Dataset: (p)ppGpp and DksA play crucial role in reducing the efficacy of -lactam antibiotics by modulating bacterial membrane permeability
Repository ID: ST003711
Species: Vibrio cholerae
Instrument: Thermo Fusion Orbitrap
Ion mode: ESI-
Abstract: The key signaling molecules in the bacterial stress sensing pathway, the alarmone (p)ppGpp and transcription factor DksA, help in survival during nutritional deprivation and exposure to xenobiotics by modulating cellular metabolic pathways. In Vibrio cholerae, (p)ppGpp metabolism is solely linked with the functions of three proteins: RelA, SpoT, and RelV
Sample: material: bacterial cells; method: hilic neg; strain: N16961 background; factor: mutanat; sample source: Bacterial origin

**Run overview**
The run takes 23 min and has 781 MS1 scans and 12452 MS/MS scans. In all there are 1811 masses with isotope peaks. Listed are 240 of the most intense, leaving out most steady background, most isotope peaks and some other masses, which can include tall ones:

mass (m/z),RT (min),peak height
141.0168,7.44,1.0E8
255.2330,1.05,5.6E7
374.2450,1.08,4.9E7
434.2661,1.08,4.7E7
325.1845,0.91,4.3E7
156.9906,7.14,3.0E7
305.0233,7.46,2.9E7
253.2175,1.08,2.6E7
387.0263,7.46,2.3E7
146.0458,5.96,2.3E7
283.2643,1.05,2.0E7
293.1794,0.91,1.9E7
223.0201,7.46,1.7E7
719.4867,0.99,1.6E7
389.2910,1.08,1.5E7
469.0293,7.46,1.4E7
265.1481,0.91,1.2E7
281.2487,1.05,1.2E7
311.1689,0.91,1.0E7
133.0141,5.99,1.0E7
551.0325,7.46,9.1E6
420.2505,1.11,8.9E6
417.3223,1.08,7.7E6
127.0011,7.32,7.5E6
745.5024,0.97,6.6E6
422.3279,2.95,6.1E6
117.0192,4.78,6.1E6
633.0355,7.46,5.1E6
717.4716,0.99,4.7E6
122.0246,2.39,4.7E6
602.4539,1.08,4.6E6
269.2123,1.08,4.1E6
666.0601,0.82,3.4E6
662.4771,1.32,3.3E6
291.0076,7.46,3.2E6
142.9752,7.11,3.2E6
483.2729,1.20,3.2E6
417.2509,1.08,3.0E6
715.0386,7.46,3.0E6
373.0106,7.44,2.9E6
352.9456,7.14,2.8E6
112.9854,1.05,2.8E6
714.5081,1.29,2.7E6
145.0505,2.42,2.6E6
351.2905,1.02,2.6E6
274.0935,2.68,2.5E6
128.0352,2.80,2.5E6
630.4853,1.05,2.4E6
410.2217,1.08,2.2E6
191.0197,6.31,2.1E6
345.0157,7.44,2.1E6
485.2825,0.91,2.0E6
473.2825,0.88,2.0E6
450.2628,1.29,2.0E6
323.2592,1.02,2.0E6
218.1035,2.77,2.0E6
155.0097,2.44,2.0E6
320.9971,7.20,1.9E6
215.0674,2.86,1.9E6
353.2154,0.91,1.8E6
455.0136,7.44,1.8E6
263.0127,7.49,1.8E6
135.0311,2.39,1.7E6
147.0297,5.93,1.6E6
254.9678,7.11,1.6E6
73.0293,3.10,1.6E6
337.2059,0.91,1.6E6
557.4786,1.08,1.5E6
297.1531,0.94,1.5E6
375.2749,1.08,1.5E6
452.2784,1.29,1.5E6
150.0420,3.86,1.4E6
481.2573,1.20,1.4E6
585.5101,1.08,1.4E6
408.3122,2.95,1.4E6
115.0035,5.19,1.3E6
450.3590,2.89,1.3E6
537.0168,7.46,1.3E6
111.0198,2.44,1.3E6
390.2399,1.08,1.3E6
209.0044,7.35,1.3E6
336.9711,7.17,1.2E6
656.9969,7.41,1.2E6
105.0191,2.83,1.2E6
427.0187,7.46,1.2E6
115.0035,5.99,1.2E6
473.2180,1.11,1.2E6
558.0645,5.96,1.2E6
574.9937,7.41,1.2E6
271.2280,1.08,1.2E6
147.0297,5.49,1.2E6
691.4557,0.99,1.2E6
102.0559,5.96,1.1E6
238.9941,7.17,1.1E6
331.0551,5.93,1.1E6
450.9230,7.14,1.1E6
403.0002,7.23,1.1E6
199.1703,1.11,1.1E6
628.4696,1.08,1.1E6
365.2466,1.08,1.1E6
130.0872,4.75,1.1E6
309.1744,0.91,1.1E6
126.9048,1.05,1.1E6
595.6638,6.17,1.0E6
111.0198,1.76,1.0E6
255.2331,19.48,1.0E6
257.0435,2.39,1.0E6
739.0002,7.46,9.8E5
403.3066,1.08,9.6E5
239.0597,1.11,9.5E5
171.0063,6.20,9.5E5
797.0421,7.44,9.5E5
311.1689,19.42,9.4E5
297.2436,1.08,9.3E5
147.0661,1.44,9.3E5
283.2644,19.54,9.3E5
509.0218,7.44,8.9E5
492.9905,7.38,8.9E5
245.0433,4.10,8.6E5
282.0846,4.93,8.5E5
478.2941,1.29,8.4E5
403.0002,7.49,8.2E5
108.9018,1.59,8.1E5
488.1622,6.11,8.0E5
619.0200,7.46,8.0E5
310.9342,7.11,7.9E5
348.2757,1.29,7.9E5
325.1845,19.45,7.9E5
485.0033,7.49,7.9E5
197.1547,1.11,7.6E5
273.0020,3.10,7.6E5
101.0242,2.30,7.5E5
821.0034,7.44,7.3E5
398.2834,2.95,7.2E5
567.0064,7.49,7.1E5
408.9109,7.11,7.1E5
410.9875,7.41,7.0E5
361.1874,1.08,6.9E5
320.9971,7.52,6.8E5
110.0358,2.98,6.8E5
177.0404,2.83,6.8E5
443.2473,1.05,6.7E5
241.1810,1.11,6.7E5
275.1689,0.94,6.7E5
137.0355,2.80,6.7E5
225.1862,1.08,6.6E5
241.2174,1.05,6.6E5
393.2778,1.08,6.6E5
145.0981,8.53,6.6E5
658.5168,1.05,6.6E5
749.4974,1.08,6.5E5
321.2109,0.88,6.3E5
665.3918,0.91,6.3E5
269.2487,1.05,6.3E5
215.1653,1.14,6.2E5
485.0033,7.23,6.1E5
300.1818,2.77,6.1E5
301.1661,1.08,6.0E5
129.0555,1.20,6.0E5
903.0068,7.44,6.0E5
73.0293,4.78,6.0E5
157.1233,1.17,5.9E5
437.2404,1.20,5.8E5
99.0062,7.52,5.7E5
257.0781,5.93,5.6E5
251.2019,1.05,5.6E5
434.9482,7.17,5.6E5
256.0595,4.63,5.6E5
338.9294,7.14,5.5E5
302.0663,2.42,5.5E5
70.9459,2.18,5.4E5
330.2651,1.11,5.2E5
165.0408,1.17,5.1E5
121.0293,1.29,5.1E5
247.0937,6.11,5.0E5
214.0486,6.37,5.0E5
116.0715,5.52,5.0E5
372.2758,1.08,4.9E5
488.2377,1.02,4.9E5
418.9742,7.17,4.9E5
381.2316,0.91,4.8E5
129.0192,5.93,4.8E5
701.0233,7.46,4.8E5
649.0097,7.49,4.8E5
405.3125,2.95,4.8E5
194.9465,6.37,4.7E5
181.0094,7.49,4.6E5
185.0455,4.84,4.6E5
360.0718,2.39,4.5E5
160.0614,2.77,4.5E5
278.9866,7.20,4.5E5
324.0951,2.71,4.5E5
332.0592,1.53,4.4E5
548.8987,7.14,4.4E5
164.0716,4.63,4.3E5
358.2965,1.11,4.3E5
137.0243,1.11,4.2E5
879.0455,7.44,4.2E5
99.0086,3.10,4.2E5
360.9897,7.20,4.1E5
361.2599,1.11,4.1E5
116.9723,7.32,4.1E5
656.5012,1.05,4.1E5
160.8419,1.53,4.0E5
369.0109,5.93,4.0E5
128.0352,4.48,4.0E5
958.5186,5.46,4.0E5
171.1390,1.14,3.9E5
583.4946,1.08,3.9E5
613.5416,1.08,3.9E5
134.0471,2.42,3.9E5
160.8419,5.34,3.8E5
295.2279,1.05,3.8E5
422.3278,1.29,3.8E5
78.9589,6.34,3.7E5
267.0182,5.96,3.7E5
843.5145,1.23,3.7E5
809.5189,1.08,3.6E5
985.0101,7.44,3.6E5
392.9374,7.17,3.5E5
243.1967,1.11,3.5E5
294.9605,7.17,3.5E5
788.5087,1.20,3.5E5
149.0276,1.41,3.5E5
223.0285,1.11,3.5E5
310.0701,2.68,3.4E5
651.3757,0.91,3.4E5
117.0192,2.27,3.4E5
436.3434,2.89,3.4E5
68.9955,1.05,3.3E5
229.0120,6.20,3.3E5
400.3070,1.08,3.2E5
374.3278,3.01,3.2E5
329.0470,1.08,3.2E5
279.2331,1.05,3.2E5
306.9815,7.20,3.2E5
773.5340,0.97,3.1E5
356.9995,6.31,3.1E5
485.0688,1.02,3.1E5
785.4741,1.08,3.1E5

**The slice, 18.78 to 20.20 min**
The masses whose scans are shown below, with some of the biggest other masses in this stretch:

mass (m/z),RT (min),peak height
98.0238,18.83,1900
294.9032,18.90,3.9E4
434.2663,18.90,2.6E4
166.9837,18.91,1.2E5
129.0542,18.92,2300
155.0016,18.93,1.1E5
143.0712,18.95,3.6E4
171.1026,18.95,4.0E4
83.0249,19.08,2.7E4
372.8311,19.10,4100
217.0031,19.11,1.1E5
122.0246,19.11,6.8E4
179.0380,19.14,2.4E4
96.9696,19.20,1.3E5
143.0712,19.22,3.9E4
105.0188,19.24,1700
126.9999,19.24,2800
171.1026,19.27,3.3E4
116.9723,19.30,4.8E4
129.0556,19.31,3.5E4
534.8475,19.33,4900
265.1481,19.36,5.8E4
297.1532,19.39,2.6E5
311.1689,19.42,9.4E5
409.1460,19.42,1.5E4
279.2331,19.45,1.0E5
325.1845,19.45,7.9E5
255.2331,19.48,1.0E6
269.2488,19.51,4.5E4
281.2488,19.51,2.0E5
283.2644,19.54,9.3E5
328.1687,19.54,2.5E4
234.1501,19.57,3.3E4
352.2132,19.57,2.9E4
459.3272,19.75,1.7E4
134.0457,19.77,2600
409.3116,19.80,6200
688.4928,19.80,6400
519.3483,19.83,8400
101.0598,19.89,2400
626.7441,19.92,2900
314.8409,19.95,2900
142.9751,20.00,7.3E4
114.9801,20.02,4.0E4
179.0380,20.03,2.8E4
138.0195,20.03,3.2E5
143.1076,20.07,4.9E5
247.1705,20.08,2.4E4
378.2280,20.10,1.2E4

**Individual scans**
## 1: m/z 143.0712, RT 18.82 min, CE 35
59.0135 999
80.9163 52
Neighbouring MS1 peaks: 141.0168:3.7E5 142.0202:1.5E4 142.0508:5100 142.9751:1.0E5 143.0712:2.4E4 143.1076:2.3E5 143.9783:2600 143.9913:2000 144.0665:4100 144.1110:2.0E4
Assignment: C7H11O3-; most likely C7H12O3 as [M-H]-. No structure assigned. This scan alone may not settle the call. The spectrum may be mixed.
Annotated peaks:
59.0135: C2H3O2- (C5H8O lost)

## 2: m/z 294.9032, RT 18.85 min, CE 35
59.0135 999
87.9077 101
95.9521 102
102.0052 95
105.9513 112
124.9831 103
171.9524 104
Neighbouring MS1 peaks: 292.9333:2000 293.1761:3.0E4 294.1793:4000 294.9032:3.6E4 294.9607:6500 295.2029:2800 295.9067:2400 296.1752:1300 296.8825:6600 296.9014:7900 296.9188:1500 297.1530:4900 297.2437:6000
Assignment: Reads as salt cluster ion (C4H6O8ClK2-). This scan alone may not settle the call.

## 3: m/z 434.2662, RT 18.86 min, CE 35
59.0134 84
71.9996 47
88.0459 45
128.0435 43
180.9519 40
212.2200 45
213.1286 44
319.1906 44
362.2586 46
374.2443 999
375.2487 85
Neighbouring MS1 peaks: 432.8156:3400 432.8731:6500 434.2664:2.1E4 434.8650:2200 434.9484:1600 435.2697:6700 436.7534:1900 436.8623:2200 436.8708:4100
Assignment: C23H36N3O5-; most likely C21H33N3O3 as [M+CH3COO]-. No structure assigned. Likely class: Benzene and substituted derivatives.
Chance of each structure for C21H33N3O3 [M+CH3COO]-:
CC(C)(C)C(=O)Nc1cc(NC(=O)C(C)(C)C)cc(NC(=O)C(C)(C)C)c1 (0.41)
N-[3,5-bis(3-methylbutanoylamino)phenyl]-3-methylbutanamide, CC(C)CC(=O)Nc1cc(NC(=O)CC(C)C)cc(NC(=O)CC(C)C)c1 (0.04)
none of these (0.55)
Annotated peaks:
59.0134: C2H3O2-
213.1286: C15H17O-
319.1906: C19H27O4-
374.2443: C21H32N3O3- (C2H4O2 lost)

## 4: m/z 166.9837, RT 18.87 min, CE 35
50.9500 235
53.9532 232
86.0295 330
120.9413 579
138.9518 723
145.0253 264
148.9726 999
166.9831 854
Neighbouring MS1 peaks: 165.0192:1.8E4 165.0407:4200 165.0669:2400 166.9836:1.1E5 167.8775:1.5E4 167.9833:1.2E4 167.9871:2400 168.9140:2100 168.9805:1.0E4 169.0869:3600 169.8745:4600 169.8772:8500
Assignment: Likely inorganic or metal-containing ion. This scan alone may not settle the call.

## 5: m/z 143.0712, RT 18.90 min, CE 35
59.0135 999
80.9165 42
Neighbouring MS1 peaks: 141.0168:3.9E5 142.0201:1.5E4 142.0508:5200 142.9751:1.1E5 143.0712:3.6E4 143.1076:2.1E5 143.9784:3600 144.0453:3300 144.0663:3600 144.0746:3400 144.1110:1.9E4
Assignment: C7H11O3-; most likely C7H12O3 as [M-H]-. No structure assigned. The spectrum may be mixed.
Annotated peaks:
59.0135: C2H3O2- (C5H8O lost)

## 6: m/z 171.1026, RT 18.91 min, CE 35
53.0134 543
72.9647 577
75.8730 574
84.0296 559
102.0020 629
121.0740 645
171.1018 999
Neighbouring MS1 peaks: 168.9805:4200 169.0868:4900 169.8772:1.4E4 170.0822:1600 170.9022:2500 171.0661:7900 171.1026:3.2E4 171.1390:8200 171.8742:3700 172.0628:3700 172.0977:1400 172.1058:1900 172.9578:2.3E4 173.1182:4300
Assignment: Tentative composition C9H15O3-. This scan alone may not settle the call. Much of the strong signal is not assigned to this ion.

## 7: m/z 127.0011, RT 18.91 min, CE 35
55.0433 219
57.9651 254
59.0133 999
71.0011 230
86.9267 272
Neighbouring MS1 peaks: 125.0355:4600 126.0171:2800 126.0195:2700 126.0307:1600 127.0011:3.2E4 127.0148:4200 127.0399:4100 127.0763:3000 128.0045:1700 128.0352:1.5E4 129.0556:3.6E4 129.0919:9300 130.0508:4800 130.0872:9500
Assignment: Tentative composition C3H4NaO4-. Another ion of the same compound would help confirm this.
Annotated peaks:
59.0133: C2H3O2- (CHNaO2 lost)

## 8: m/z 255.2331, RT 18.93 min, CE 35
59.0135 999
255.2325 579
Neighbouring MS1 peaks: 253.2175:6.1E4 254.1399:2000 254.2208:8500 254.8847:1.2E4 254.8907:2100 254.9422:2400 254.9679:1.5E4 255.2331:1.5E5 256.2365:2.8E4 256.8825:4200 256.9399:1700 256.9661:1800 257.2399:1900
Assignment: C16H31O2-; most likely C16H32O2 as [M-H]-. No structure assigned.
Chance of each structure for C16H32O2 [M-H]-:
Tetradecyl acetate, CCCCCCCCCCCCCCOC(C)=O (0.25)
tetradecan-2-yl acetate, CCCCCCCCCCCCC(C)OC(C)=O (0.03)
none of these (0.72)
Annotated peaks:
59.0135: C2H3O2-
255.2325: C16H31O2- precursor

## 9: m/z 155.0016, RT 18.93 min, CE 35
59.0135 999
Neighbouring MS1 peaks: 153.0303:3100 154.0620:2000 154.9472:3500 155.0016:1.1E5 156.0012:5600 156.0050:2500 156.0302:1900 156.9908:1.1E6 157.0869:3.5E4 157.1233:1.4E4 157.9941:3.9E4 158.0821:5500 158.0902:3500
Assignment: Tentative composition C3H7O5S-. This spectrum alone may not be enough to confirm it.
Chance of each structure for C3H8O5S [M-H]-:
LLQ, O=S(=O)(O)CC(O)CO (0.45)
2,2-dihydroxypropane-1-sulfonic acid, CC(O)(O)CS(=O)(=O)O (0.03)
none of these (0.52)
Annotated peaks:
59.0135: C2H3O2- (CH4O3S lost)

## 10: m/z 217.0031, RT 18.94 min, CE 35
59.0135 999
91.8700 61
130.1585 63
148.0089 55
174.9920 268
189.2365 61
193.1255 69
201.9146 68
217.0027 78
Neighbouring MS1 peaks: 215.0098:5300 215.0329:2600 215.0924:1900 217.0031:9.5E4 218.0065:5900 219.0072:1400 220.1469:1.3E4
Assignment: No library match. Candidate ion formulas, none certain: C4H11O6P2- 0.25. Mass differences fit C2H2O to 174.9920.

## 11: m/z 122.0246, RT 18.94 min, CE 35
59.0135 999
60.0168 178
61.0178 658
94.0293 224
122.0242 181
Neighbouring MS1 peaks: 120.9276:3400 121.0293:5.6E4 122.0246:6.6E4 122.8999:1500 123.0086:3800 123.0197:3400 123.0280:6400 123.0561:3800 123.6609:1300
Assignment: C6H4NO2-; most likely C6H5NO2 as [M-H]-. No structure assigned.

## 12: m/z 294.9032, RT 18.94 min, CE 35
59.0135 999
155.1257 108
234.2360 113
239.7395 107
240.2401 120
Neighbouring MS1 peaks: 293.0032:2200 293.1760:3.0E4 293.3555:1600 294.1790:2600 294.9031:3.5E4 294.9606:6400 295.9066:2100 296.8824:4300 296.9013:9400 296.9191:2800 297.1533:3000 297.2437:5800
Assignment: Reads as salt cluster ion (C4H6O8ClK2-). This scan alone may not settle the call.

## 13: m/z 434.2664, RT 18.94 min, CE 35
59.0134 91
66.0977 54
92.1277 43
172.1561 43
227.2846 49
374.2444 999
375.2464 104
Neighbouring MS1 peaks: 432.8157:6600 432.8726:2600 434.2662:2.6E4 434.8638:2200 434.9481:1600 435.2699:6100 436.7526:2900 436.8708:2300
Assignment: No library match. Candidate ion formulas, none certain: C23H36N3O5- 0.40. Mass differences fit C2H4O2 to 374.2444.

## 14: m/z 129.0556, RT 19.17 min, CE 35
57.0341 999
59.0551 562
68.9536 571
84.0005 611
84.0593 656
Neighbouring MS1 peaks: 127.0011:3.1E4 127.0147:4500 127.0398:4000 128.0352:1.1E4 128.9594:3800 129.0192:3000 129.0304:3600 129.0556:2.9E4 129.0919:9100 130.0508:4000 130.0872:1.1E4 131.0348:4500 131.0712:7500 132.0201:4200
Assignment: Composition C6H9O3-; not identified further. This scan alone may not settle the call. Much of the strong signal is not assigned to this ion.

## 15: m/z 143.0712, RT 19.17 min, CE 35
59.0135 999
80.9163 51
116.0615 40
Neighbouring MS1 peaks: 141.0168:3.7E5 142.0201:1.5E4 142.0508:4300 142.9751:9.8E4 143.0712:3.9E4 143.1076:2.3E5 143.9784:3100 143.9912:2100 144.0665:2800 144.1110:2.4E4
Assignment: C7H11O3-; most likely C7H12O3 as [M-H]-. No structure assigned. This scan alone may not settle the call. The spectrum may be mixed.
Annotated peaks:
59.0135: C2H3O2- (C5H8O lost)

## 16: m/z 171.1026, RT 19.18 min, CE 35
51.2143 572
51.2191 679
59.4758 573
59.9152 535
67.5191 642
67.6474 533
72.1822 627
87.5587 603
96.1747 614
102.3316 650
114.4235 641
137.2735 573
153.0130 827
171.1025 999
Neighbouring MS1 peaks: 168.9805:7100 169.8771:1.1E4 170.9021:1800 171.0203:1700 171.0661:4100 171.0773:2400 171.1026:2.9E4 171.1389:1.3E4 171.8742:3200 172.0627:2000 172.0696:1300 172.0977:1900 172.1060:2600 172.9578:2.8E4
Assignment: Tentative composition C9H15O3-. This scan alone may not settle the call. Much of the strong signal is not assigned to this ion.

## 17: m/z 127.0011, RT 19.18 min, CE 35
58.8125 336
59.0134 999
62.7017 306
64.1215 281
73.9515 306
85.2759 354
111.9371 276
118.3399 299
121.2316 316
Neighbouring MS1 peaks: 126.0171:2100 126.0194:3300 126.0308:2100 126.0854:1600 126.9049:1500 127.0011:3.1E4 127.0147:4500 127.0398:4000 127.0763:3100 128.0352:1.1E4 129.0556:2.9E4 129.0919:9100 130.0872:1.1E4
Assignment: Tentative composition C3H4NaO4-. Another ion of the same compound would help confirm this. Much of the strong signal is not assigned to this ion.

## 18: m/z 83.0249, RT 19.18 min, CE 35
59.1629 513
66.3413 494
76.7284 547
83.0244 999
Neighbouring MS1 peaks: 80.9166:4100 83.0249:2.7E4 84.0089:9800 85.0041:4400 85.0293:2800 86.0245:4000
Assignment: Tentative composition C3H3N2O-. This scan alone may not settle the call. Much of the strong signal is not assigned to this ion.

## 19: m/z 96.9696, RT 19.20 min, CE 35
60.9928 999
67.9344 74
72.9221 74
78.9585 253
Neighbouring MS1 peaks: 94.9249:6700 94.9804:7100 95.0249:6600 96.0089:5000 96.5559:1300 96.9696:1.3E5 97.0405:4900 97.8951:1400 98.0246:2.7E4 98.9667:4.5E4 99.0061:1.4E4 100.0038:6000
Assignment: Tentative composition CH2ClO3-. This scan alone may not settle the call.
Chance of each structure:
chloromethanetriol, OC(O)(O)Cl as [M-H]- (0.21)
Carbonic acid, O=C(O)O as [M+Cl]- (0.12)
none of these (0.67)
Annotated peaks:
60.9928: CHO3- (HCl lost)
78.9585: CClO2- (H2O lost)

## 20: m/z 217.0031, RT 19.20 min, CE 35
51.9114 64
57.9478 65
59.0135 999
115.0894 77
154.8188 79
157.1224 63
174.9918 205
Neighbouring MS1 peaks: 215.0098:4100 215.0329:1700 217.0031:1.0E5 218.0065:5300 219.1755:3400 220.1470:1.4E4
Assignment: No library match. No confident formula. Mass differences fit C2H2O to 174.9918.

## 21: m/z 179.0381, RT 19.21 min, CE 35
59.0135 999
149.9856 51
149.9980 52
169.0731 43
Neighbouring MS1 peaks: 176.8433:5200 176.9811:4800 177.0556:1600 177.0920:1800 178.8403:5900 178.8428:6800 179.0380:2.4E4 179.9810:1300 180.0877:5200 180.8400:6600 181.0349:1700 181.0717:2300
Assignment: C6H11O4S-; most likely C6H12O4S as [M-H]-. No structure assigned. This scan alone may not settle the call.
Annotated peaks:
59.0135: C2H3O2-

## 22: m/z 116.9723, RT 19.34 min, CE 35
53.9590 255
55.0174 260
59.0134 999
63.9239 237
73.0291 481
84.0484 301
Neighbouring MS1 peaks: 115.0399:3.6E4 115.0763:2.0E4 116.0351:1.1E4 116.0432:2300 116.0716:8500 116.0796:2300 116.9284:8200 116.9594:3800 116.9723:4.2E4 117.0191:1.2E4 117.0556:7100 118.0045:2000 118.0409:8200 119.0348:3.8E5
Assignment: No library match. No confident formula.

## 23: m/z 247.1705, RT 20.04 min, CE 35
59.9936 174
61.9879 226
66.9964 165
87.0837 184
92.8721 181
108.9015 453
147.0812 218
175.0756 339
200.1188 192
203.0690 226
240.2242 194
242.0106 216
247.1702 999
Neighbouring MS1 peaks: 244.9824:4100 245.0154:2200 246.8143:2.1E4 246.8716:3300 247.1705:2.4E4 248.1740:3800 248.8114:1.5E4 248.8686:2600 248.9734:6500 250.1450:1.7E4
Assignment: Tentative composition C16H23O2-. This scan alone may not settle the call. Much of the strong signal is not assigned to this ion.

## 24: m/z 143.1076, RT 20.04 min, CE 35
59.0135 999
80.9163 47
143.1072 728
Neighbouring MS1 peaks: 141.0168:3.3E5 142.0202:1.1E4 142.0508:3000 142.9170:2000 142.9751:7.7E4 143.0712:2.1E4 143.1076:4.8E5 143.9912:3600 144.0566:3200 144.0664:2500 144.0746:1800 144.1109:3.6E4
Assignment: C8H15O2-; most likely C8H16O2 as [M-H]-. No structure assigned.
Chance of each structure for C8H16O2 [M-H]-:
octanoate, CCCCCCCC(=O)O (0.27)
Hexyl acetate, CCCCCCOC(C)=O (0.06)
none of these (0.67)
Annotated peaks:
59.0135: C2H3O2- (C6H12 lost)
143.1072: C8H15O2- precursor

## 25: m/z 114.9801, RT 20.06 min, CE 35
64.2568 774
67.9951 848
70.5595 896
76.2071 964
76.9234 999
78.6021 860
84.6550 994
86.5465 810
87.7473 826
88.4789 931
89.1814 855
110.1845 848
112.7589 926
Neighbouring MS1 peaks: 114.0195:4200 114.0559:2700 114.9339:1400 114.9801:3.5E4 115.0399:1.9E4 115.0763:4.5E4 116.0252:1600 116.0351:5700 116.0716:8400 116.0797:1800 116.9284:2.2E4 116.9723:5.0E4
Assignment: Tentative composition CH4ClO4-. Another ion of the same compound would help confirm this. Much of the strong signal is not assigned to this ion. The spectrum may be mixed.

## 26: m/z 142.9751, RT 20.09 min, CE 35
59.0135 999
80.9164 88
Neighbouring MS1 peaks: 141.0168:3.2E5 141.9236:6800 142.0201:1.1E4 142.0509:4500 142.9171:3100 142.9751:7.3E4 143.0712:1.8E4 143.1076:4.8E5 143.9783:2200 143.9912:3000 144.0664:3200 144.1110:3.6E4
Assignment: Tentative composition C2H4ClO5-. Another ion of the same compound would help confirm this. The spectrum may be mixed.

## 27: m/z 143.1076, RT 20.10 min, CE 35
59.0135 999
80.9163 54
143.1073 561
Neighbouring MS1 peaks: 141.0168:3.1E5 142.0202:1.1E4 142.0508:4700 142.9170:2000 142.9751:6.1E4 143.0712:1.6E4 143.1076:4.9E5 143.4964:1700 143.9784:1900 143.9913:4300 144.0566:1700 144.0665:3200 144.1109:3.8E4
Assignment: C8H15O2-; most likely C8H16O2 as [M-H]-. No structure assigned.
Chance of each structure for C8H16O2 [M-H]-:
octanoate, CCCCCCCC(=O)O (0.27)
Hexyl acetate, CCCCCCOC(C)=O (0.06)
none of these (0.67)
Annotated peaks:
59.0135: C2H3O2- (C6H12 lost)
143.1073: C8H15O2- precursor

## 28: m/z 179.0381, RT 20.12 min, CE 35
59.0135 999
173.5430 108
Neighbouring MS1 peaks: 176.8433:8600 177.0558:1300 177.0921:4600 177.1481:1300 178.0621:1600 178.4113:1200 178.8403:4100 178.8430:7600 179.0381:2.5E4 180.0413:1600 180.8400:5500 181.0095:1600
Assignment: C6H11O4S-; most likely C6H12O4S as [M-H]-. No structure assigned. This scan alone may not settle the call.
Annotated peaks:
59.0135: C2H3O2-

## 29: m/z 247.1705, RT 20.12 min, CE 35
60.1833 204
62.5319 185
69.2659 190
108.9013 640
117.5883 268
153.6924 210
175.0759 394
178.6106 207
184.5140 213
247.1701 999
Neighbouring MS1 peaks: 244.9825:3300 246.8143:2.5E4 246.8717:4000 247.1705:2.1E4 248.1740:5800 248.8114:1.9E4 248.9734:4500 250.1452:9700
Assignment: Tentative composition C16H23O2-. This scan alone may not settle the call. Much of the strong signal is not assigned to this ion. The spectrum may be mixed.

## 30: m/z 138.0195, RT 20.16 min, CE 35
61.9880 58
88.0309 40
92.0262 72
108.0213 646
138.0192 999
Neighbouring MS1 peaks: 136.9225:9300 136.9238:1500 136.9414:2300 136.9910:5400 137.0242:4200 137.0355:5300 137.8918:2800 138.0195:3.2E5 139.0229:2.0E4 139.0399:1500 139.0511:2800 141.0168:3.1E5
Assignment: C6H4NO3-; most likely C6H5NO3 as [M-H]-. No structure assigned.

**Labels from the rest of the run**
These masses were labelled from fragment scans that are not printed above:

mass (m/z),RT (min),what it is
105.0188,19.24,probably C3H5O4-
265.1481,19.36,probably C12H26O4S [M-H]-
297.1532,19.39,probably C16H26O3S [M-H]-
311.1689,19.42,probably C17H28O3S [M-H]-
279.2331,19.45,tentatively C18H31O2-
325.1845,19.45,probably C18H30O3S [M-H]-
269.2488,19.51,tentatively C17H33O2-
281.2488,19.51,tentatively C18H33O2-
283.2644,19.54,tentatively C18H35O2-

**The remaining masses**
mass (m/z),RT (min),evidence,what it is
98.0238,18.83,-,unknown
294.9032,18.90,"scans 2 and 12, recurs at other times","probably a salt cluster ion (perhaps background, or a peak's tail)"
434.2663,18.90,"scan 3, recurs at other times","probably C21H33N3O3 [M+CH3COO]- (perhaps background, or a peak's tail)"
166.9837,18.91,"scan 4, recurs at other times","probably an inorganic or metal-containing ion (perhaps background, or a peak's tail)"
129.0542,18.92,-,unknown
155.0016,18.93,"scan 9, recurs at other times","tentatively C3H7O5S- (perhaps background, or a peak's tail)"
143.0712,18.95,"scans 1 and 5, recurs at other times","probably C7H12O3 [M-H]- (the spectrum may be mixed) (perhaps background, or a peak's tail)"
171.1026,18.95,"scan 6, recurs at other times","tentatively C9H15O3- (the spectrum may be mixed) (perhaps background, or a peak's tail)"
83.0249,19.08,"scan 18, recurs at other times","tentatively C3H3N2O- (the spectrum may be mixed) (perhaps background, or a peak's tail)"
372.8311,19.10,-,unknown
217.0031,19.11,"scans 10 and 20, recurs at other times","unknown (perhaps background, or a peak's tail)"
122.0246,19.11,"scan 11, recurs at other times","probably C6H5NO2 [M-H]- (perhaps background, or a peak's tail)"
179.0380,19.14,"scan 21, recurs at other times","probably C6H12O4S [M-H]- (perhaps background, or a peak's tail)"
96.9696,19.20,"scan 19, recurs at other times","tentatively CH2ClO3- (perhaps background, or a peak's tail)"
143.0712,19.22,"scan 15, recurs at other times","probably C7H12O3 [M-H]- (the spectrum may be mixed) (perhaps background, or a peak's tail)"
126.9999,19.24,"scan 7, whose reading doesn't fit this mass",unknown
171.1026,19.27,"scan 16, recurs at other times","tentatively C9H15O3- (the spectrum may be mixed) (perhaps background, or a peak's tail)"
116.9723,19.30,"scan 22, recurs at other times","unknown (perhaps background, or a peak's tail)"
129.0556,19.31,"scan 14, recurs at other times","probably C6H9O3- (the spectrum may be mixed) (perhaps background, or a peak's tail)"
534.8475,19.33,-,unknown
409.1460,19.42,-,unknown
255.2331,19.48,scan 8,probably C16H32O2 [M-H]-
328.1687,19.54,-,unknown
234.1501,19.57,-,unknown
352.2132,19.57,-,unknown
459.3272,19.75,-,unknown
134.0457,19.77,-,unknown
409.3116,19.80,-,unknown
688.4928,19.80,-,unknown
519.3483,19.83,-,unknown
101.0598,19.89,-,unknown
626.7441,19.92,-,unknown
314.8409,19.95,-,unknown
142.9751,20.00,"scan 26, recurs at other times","tentatively C2H4ClO5- (the spectrum may be mixed) (perhaps background, or a peak's tail)"
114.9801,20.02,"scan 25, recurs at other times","tentatively CH4ClO4- (the spectrum may be mixed) (perhaps background, or a peak's tail)"
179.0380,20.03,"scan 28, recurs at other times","probably C6H12O4S [M-H]- (perhaps background, or a peak's tail)"
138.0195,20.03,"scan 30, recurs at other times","probably C6H5NO3 [M-H]- (perhaps background, or a peak's tail)"
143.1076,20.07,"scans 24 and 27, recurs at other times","probably C8H16O2 [M-H]- (perhaps background, or a peak's tail)"
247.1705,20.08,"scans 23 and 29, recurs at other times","tentatively C16H23O2- (the spectrum may be mixed) (perhaps background, or a peak's tail)"
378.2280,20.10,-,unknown